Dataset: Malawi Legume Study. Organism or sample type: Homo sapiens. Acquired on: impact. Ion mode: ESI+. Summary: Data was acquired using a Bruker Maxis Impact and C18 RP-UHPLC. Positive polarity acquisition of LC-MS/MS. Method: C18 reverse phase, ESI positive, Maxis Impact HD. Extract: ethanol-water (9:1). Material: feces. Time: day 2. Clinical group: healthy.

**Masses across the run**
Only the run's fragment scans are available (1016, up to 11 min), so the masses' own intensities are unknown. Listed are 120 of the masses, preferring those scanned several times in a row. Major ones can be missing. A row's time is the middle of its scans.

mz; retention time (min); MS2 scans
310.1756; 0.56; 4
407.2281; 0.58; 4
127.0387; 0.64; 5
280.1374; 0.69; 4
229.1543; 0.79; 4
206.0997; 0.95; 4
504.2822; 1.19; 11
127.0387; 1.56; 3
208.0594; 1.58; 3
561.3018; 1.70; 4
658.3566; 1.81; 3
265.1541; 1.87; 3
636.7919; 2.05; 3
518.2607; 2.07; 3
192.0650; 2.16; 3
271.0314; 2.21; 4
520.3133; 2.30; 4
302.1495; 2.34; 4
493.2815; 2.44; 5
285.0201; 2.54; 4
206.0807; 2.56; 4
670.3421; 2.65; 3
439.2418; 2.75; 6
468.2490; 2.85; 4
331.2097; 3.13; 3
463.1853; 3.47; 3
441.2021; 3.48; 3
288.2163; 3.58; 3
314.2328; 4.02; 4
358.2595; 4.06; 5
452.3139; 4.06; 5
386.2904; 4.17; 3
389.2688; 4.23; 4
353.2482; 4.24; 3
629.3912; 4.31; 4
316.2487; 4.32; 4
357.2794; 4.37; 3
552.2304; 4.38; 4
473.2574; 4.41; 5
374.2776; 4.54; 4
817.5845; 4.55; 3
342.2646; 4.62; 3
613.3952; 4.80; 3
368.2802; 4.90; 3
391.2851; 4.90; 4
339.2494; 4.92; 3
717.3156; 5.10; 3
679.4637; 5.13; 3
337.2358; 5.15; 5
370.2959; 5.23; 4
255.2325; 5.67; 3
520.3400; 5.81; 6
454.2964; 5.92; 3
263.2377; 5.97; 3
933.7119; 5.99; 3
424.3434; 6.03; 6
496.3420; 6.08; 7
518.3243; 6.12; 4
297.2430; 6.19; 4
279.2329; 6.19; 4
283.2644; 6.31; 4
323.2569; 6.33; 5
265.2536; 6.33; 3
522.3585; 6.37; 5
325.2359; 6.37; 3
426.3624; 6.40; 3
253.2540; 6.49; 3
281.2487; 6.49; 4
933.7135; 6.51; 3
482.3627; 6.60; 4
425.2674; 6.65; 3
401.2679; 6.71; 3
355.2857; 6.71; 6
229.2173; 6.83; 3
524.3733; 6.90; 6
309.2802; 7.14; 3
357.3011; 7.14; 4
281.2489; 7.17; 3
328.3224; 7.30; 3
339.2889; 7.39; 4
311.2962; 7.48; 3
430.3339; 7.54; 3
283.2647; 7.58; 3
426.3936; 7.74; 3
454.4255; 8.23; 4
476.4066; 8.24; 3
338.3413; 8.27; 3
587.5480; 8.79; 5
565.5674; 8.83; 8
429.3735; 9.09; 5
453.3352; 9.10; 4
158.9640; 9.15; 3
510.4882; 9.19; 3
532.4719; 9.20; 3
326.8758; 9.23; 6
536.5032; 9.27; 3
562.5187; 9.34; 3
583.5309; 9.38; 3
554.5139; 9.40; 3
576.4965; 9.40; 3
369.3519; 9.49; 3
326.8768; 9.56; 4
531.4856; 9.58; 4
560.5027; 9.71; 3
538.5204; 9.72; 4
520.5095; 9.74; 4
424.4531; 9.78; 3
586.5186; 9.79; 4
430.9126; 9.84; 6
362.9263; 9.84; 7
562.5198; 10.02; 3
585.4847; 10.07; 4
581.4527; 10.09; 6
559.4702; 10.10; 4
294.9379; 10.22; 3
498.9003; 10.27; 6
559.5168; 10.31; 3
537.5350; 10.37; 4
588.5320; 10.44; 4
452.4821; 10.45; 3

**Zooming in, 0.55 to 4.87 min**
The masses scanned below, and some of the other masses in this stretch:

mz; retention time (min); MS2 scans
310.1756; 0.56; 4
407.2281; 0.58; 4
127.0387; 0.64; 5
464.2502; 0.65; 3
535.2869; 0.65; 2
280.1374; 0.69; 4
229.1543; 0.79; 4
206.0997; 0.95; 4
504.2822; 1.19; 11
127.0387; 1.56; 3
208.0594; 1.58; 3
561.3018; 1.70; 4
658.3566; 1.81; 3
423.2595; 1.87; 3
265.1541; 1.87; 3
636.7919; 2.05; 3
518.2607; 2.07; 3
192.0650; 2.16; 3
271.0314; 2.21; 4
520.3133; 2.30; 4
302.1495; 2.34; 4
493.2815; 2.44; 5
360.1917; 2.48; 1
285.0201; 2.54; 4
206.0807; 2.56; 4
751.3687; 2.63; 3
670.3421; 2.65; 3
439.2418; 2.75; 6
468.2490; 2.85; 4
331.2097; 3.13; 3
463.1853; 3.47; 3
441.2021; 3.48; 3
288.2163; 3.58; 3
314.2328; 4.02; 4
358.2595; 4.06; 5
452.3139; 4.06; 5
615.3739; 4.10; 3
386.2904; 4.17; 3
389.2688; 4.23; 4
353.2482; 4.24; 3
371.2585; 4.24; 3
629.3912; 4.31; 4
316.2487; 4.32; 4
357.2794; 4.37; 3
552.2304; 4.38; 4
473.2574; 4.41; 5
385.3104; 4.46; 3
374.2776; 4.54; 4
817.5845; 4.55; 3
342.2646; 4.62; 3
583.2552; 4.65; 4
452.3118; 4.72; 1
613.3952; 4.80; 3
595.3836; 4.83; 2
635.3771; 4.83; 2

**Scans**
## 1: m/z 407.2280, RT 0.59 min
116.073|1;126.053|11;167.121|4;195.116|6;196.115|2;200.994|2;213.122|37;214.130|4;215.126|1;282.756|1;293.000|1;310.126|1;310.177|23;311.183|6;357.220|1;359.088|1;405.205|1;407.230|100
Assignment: C20H31N4O5+; most likely C20H30N4O5 as [M+H]+. No structure assigned.
Ranked candidates for C20H30N4O5 [M+H]+: O=C(O)C1CCCN1C(=O)C1CCCN1C(=O)C1CCCN1C(=O)C1CCCN1 (in silico) 0.22; O=C(OC(=O)C1CCCN1C(=O)C1CCCN1)C1CCCN1C(=O)C1CCCN1 0.04; none of these 0.74
Assigned peaks: 407.230 = precursor; 310.177 = C15H24N3O4+ loss of C5H7NO; 213.122 = C10H17N2O3+; 195.116 = C15H15+

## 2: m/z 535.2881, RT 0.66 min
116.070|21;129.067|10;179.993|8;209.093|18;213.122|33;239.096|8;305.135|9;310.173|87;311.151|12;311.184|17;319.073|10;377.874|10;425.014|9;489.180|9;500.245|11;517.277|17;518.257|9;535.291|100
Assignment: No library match. No formula scored well. Neutral losses: NH3 to 518.257, H2O to 517.277. Fragments with one fitting formula: 116.070 C5H10NO2+.

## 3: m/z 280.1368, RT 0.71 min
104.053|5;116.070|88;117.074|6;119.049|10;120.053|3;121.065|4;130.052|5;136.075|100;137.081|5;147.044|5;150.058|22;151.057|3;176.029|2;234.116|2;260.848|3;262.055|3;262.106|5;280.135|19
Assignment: Formula C15H21NO2S ([M+H]+), rings plus double bonds: 6. No structure assigned.
Assigned peaks: 280.135 = precursor; 150.058 = C5H12NO2S+; 147.044 = C9H7O2+; 136.075 = C8H10NO+; 119.049 = C8H7O+; 116.070 = C5H10NO2+; 104.053 = C4H10NS+

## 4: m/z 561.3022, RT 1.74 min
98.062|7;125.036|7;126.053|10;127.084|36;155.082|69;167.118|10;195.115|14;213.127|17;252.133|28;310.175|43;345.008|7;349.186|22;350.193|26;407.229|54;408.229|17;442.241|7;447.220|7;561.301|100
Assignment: C27H41N6O7+; most likely C27H40N6O7 as [M+H]+. No structure assigned. This scan alone may not settle the call.
Ranked candidates for C27H40N6O7 [M+H]+: NCC(=O)N1CCCC1C(=O)N1CCCC1C(=O)N1CCCC1C(=O)N1CCCC1C(=O)N1CCCC1C(=O)O 0.34; O=C(NCC(=O)N1CCCC1C(=O)N1CCCC1C(=O)N1CCCC1C(=O)N1CCCC1C(=O)O)C1CCCN1 (in silico) 0.04; none of these 0.62
Assigned peaks: 561.301 = precursor; 447.220 = C22H31N4O6+; 407.229 = C20H31N4O5+; 349.186 = C17H25N4O4+; 310.175 = C15H24N3O4+; 252.133 = C12H18N3O3+; 213.127 = C15H17O+; 195.115 = C15H15+; 167.118 = C9H15N2O+; 155.082 = C7H11N2O2+

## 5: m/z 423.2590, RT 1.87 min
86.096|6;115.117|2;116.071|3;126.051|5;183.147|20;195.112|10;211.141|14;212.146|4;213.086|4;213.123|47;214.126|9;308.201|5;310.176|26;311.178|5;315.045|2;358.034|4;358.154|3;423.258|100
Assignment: C21H35N4O5+; most likely C21H34N4O5 as [M+H]+. No structure assigned. Likely class: Polypeptides.
Ranked candidates for C21H34N4O5 [M+H]+: CC(C)CC(N)C(=O)N1CCCC1C(=O)N1CCCC1C(=O)N1CCCC1C(=O)O (in silico) 0.12; CCC(C)C(N)C(=O)N1CCCC1C(=O)N1CCCC1C(=O)N1CCCC1C(=O)O (in silico) 0.09; none of these 0.79
Assigned peaks: 423.258 = precursor; 310.176 = C15H24N3O4+; 213.123 = C10H17N2O3+; 213.086 = C9H13N2O4+; 211.141 = C6H19N4O4+; 195.112 = C10H15N2O2+; 183.147 = C10H19N2O+; 116.071 = C5H10NO2+; 86.096 = C5H12N+

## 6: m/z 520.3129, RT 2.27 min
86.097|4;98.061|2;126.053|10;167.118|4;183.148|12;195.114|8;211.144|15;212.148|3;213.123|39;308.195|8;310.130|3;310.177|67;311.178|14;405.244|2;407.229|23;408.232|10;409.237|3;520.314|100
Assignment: C26H42N5O6+; most likely C26H41N5O6 as [M+H]+. No structure assigned. Likely class: Polypeptides.
Ranked candidates for C26H41N5O6 [M+H]+: CCC(C)C(N)C(=O)N1CCCC1C(=O)N1CCCC1C(=O)N1CCCC1C(=O)N1CCCC1C(=O)O (in silico) 0.12; CC(C)CC(N)C(=O)N1CCCC1C(=O)N1CCCC1C(=O)N1CCCC1C(=O)N1CCCC1C(=O)O (in silico) 0.08; none of these 0.80
Assigned peaks: 520.314 = precursor; 407.229 = C20H31N4O5+; 310.177 = C15H24N3O4+; 310.130 = C15H20NO6+; 213.123 = C10H17N2O3+; 211.144 = C11H19N2O2+; 195.114 = C10H15N2O2+; 183.148 = C10H19N2O+; 167.118 = C9H15N2O+; 86.097 = C5H12N+

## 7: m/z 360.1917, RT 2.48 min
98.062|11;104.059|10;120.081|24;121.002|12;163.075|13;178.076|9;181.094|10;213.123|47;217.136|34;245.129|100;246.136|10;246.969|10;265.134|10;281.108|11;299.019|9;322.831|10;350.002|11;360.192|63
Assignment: Tentative composition C19H26N3O4+.
Ranked candidates for C19H25N3O4 [M+H]+: Phe-Pro-Pro, NC(Cc1ccccc1)C(=O)N1CCCC1C(=O)N1CCCC1C(=O)O 0.23; none of these 0.77
Assigned peaks: 360.192 = precursor; 265.134 = C17H17N2O+; 245.129 = C14H17N2O2+; 213.123 = C10H17N2O3+; 163.075 = C10H11O2+; 120.081 = C8H10N+

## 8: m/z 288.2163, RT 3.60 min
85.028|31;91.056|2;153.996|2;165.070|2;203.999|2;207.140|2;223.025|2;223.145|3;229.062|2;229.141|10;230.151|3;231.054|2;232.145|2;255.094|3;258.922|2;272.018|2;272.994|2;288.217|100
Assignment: Composition C15H30NO4+; not identified further.
Assigned peaks: 288.217 = precursor; 85.028 = C4H5O2+

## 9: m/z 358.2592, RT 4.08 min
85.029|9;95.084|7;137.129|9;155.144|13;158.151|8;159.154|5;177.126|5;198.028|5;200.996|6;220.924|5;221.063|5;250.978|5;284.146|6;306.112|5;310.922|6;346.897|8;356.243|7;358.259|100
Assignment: Lipid: CAR 12:1;O (C19H35NO5, [M+H]+).
Assigned peaks: 358.259 = precursor; 177.126 = C12H17O+; 155.144 = C10H19O+; 95.084 = C7H11+; 85.029 = C4H5O2+

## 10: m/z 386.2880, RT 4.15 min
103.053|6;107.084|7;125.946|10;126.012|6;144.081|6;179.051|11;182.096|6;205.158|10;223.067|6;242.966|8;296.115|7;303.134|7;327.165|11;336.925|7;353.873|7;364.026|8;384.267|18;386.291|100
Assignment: Tentative composition C21H40NO5+. This scan alone may not settle the call.

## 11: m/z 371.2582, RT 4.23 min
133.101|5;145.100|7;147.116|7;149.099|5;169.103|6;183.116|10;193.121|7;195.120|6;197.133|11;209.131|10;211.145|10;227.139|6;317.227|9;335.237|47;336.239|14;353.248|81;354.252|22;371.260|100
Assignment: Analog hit: a known compound | CC(CCC(=O)O)C1CCC2C3CC(=O)C4CC(O)CCC4(C)C3CCC12C | [M+H-H2O]+ | delta -2.0157 | -H2. Ion formula C24H35O3+. The link is tentative.
Assigned peaks: 371.260 = precursor; 353.248 = C24H33O2+ loss of H2O; 335.237 = C24H31O+ loss of 2 H2O; 317.227 = C24H29+ loss of 3 H2O; 209.131 = C16H17+; 197.133 = C15H17+; 183.116 = C14H15+; 147.116 = C11H15+; 133.101 = C10H13+

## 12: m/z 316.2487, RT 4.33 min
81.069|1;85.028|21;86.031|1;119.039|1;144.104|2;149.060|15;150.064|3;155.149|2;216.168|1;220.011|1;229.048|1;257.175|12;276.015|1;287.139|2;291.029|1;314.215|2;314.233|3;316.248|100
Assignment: Composition C17H34NO4+; not identified further. Likely class: Fatty Acyls.
Assigned peaks: 316.248 = precursor; 257.175 = C14H25O4+ loss of C3H9N; 149.060 = C9H9O2+; 85.028 = C4H5O2+; 81.069 = C6H9+

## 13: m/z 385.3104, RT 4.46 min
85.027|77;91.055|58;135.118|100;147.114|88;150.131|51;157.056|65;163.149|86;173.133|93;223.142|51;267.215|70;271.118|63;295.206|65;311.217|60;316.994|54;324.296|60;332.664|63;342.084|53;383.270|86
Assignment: Tentative composition C26H41O2+.

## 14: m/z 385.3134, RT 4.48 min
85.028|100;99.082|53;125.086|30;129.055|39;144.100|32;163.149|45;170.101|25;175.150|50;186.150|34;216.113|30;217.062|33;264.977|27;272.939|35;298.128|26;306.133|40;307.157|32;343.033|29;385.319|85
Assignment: Tentative composition C26H41O2+. This scan alone may not settle the call.

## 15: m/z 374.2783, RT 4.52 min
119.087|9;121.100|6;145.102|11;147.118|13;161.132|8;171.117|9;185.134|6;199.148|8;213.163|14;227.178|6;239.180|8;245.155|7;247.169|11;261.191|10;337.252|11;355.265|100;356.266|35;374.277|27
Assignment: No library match. No formula scored well. Fragments with one fitting formula: 171.117 C13H15+, 161.132 C12H17+, 147.118 C11H15+.

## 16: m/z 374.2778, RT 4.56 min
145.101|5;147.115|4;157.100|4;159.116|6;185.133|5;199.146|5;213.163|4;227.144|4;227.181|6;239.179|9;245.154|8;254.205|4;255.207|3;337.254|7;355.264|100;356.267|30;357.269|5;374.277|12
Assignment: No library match. Tentative formulas, best first: C22H36N3O2+, score 0.68. The first would be C22H35N3O2 as [M+H]+. If C22H36N3O2+: fragment formulas: 245.154 C16H21O2+, 239.179 C18H23+, 227.181 C17H23+, 213.163 C16H21+, 199.146 C15H19+, 185.133 C14H17+, 159.116 C12H15+, 145.101 C11H13+.

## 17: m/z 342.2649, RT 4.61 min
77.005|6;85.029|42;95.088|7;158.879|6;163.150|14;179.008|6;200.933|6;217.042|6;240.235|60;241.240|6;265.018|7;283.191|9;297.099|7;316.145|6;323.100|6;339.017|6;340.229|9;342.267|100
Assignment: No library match. No formula scored well. Neutral losses: C3H9N to 283.191. Fragments with one fitting formula: 85.029 C4H5O2+.

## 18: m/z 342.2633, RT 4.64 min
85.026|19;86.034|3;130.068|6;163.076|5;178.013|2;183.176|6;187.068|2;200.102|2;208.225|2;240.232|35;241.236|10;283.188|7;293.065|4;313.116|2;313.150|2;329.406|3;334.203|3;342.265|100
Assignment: Composition C19H36NO4+; not identified further. This scan alone may not settle the call.
Assigned peaks: 342.265 = precursor; 283.188 = C16H27O4+ loss of C3H9N; 240.232 = C15H30NO+; 163.076 = C10H11O2+

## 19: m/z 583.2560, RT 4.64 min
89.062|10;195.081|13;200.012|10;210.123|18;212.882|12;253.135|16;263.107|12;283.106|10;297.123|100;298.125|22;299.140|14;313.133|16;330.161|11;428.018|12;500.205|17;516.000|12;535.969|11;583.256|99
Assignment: C33H35N4O6+; most likely C33H34N4O6 as [M+H]+. No structure assigned.
Assigned peaks: 583.256 = precursor; 500.205 = C30H30NO6+ loss of C3H5N3; 330.161 = C21H20N3O+; 313.133 = C21H17N2O+; 299.140 = C17H19N2O3+; 297.123 = C17H17N2O3+; 263.107 = C18H15O2+; 253.135 = C16H17N2O+; 210.123 = C10H16N3O2+; 195.081 = C14H11O+

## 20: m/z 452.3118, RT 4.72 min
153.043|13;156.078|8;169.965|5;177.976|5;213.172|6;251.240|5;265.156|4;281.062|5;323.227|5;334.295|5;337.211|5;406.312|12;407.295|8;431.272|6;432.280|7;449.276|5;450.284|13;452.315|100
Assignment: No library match. No formula scored well.

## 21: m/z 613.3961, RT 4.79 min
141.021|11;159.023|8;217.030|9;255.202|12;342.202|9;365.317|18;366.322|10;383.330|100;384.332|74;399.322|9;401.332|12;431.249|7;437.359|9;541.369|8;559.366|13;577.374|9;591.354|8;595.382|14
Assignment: C33H57O10+; most likely C33H56O10 as [M+H]+. No structure assigned.
Ranked candidates for C33H56O10 [M+H]+: cholestane-3,7,12,25-tetrol-3-glucuronide, CC(CCCC(C)(C)O)C1CCC2C3C(O)CC4CC(OC5OC(C(=O)O)C(O)C(O)C5O)CCC4(C)C3CC(O)C12C 0.23; CC(CO)CCCC(C)C1CCC2C3C(O)CC4CC(OC5OC(C(=O)O)C(O)C(O)C5O)CCC4(C)C3CC(O)C12C (in silico) 0.03; none of these 0.74
Assigned peaks: 595.382 = C33H55O9+ loss of H2O; 577.374 = C33H53O8+ loss of 2 H2O; 559.366 = C33H51O7+ loss of 3 H2O; 541.369 = C30H53O8+ loss of C3H4O2; 437.359 = C27H49O4+; 383.330 = C27H43O+

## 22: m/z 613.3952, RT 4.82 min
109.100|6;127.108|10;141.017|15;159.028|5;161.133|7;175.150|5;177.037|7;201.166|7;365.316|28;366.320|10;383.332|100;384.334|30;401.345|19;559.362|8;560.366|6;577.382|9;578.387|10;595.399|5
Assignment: C33H57O10+; most likely C33H56O10 as [M+H]+. No structure assigned. This scan alone may not settle the call.
Ranked candidates for C33H56O10 [M+H]+: cholestane-3,7,12,25-tetrol-3-glucuronide, CC(CCCC(C)(C)O)C1CCC2C3C(O)CC4CC(OC5OC(C(=O)O)C(O)C(O)C5O)CCC4(C)C3CC(O)C12C 0.31; CC(CO)CCCC(C)C1CCC2C3C(O)CC4CC(OC5OC(C(=O)O)C(O)C(O)C5O)CCC4(C)C3CC(O)C12C (in silico) 0.03; CC(C)CC(CC(C)C1CCC2C3C(O)CC4CC(O)CCC4(C)C3CC(O)C12C)OC1OC(C(=O)O)C(O)C(O)C1O 0.03; none of these 0.63
Assigned peaks: 559.362 = C33H51O7+ loss of 3 H2O; 383.332 = C27H43O+; 161.133 = C12H17+; 159.028 = C6H7O5+; 141.017 = C6H5O4+; 109.100 = C8H13+

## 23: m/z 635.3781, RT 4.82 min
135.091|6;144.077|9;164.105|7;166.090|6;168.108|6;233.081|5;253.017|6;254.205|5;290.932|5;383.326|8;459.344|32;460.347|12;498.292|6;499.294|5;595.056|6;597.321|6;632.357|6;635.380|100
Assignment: Elutes with scan 21, and together they fit one molecule, C33H56O10, as [M+H]+ there and [M+Na]+ here. The ion is then C33H56NaO10+.

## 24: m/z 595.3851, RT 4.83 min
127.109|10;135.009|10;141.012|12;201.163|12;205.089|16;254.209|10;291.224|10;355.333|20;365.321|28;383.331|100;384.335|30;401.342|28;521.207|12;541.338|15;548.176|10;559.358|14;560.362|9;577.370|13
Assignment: Elutes with scan 21, and the two masses fit one molecule, C33H56O10, as [M+H]+ there and [M+H-H2O]+ here. That would make the ion C33H55O9+.
Assigned peaks: 577.370 = C33H53O8+ loss of H2O; 559.358 = C33H51O7+ loss of 2 H2O; 541.338 = C29H49O9+ loss of C4H6; 401.342 = C27H45O2+; 383.331 = C27H43O+; 365.321 = C27H41+; 355.333 = C26H43+; 201.163 = C15H21+

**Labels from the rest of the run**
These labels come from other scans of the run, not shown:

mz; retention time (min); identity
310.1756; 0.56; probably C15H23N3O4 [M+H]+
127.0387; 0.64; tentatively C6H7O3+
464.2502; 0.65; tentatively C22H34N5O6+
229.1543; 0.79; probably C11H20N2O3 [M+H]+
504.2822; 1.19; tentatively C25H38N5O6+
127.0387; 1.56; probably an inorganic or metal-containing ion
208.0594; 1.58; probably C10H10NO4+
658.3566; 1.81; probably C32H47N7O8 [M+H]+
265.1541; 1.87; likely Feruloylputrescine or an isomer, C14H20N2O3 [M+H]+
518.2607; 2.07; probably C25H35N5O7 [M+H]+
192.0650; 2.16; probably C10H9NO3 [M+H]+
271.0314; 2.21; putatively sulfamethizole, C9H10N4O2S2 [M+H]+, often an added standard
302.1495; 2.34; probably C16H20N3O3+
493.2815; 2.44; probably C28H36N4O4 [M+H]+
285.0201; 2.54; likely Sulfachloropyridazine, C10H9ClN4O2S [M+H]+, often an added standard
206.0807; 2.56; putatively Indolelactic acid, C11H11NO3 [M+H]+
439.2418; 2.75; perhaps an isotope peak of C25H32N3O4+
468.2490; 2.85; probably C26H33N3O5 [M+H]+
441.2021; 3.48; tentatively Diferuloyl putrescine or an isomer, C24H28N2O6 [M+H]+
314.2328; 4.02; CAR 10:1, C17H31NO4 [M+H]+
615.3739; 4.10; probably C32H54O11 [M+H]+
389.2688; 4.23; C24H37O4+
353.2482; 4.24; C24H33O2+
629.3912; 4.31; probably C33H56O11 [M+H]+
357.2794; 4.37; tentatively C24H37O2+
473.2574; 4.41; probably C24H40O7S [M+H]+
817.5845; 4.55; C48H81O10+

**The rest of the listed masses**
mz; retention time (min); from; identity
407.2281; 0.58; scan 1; probably C20H30N4O5 [M+H]+
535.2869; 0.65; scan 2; unlabelled
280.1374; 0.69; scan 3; probably C15H21NO2S [M+H]+
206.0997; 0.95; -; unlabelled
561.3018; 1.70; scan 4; probably C27H40N6O7 [M+H]+
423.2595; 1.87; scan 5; probably C21H34N4O5 [M+H]+
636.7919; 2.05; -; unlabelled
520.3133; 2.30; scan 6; probably C26H41N5O6 [M+H]+
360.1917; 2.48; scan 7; tentatively C19H26N3O4+
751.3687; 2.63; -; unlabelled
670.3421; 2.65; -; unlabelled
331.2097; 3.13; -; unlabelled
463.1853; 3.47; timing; probably [M+Na]+ of the molecule that gives 441.2021 (tentatively Diferuloyl putrescine or an isomer)
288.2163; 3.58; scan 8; C15H30NO4+
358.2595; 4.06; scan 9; CAR 12:1;O, C19H35NO5 [M+H]+
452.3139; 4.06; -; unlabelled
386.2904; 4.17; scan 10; tentatively C21H40NO5+
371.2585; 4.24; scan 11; C24H35O3+
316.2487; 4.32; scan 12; C17H34NO4+
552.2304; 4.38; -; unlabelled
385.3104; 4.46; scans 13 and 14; tentatively C26H41O2+
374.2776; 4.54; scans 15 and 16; unlabelled
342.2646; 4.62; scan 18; probably C19H36NO4+
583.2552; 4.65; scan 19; probably C33H34N4O6 [M+H]+
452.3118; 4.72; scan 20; unlabelled
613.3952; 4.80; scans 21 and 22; probably C33H56O10 [M+H]+
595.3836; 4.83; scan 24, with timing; probably [M+H-H2O]+ of the molecule that gives 613.3952 (C33H56O10)
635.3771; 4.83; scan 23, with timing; probably [M+Na]+ of the molecule that gives 613.3952 (C33H56O10)

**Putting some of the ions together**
- At 3.48 min, 2 masses probably come from one molecule, tentatively Diferuloyl putrescine or an isomer (C24H28N2O6): 441.2021 [M+H]+ and 463.1853 [M+Na]+.
- At 4.80 min, 3 masses probably come from one molecule, C33H56O10: 613.3952 [M+H]+, 635.3771 [M+Na]+ and 595.3836 [M+H-H2O]+.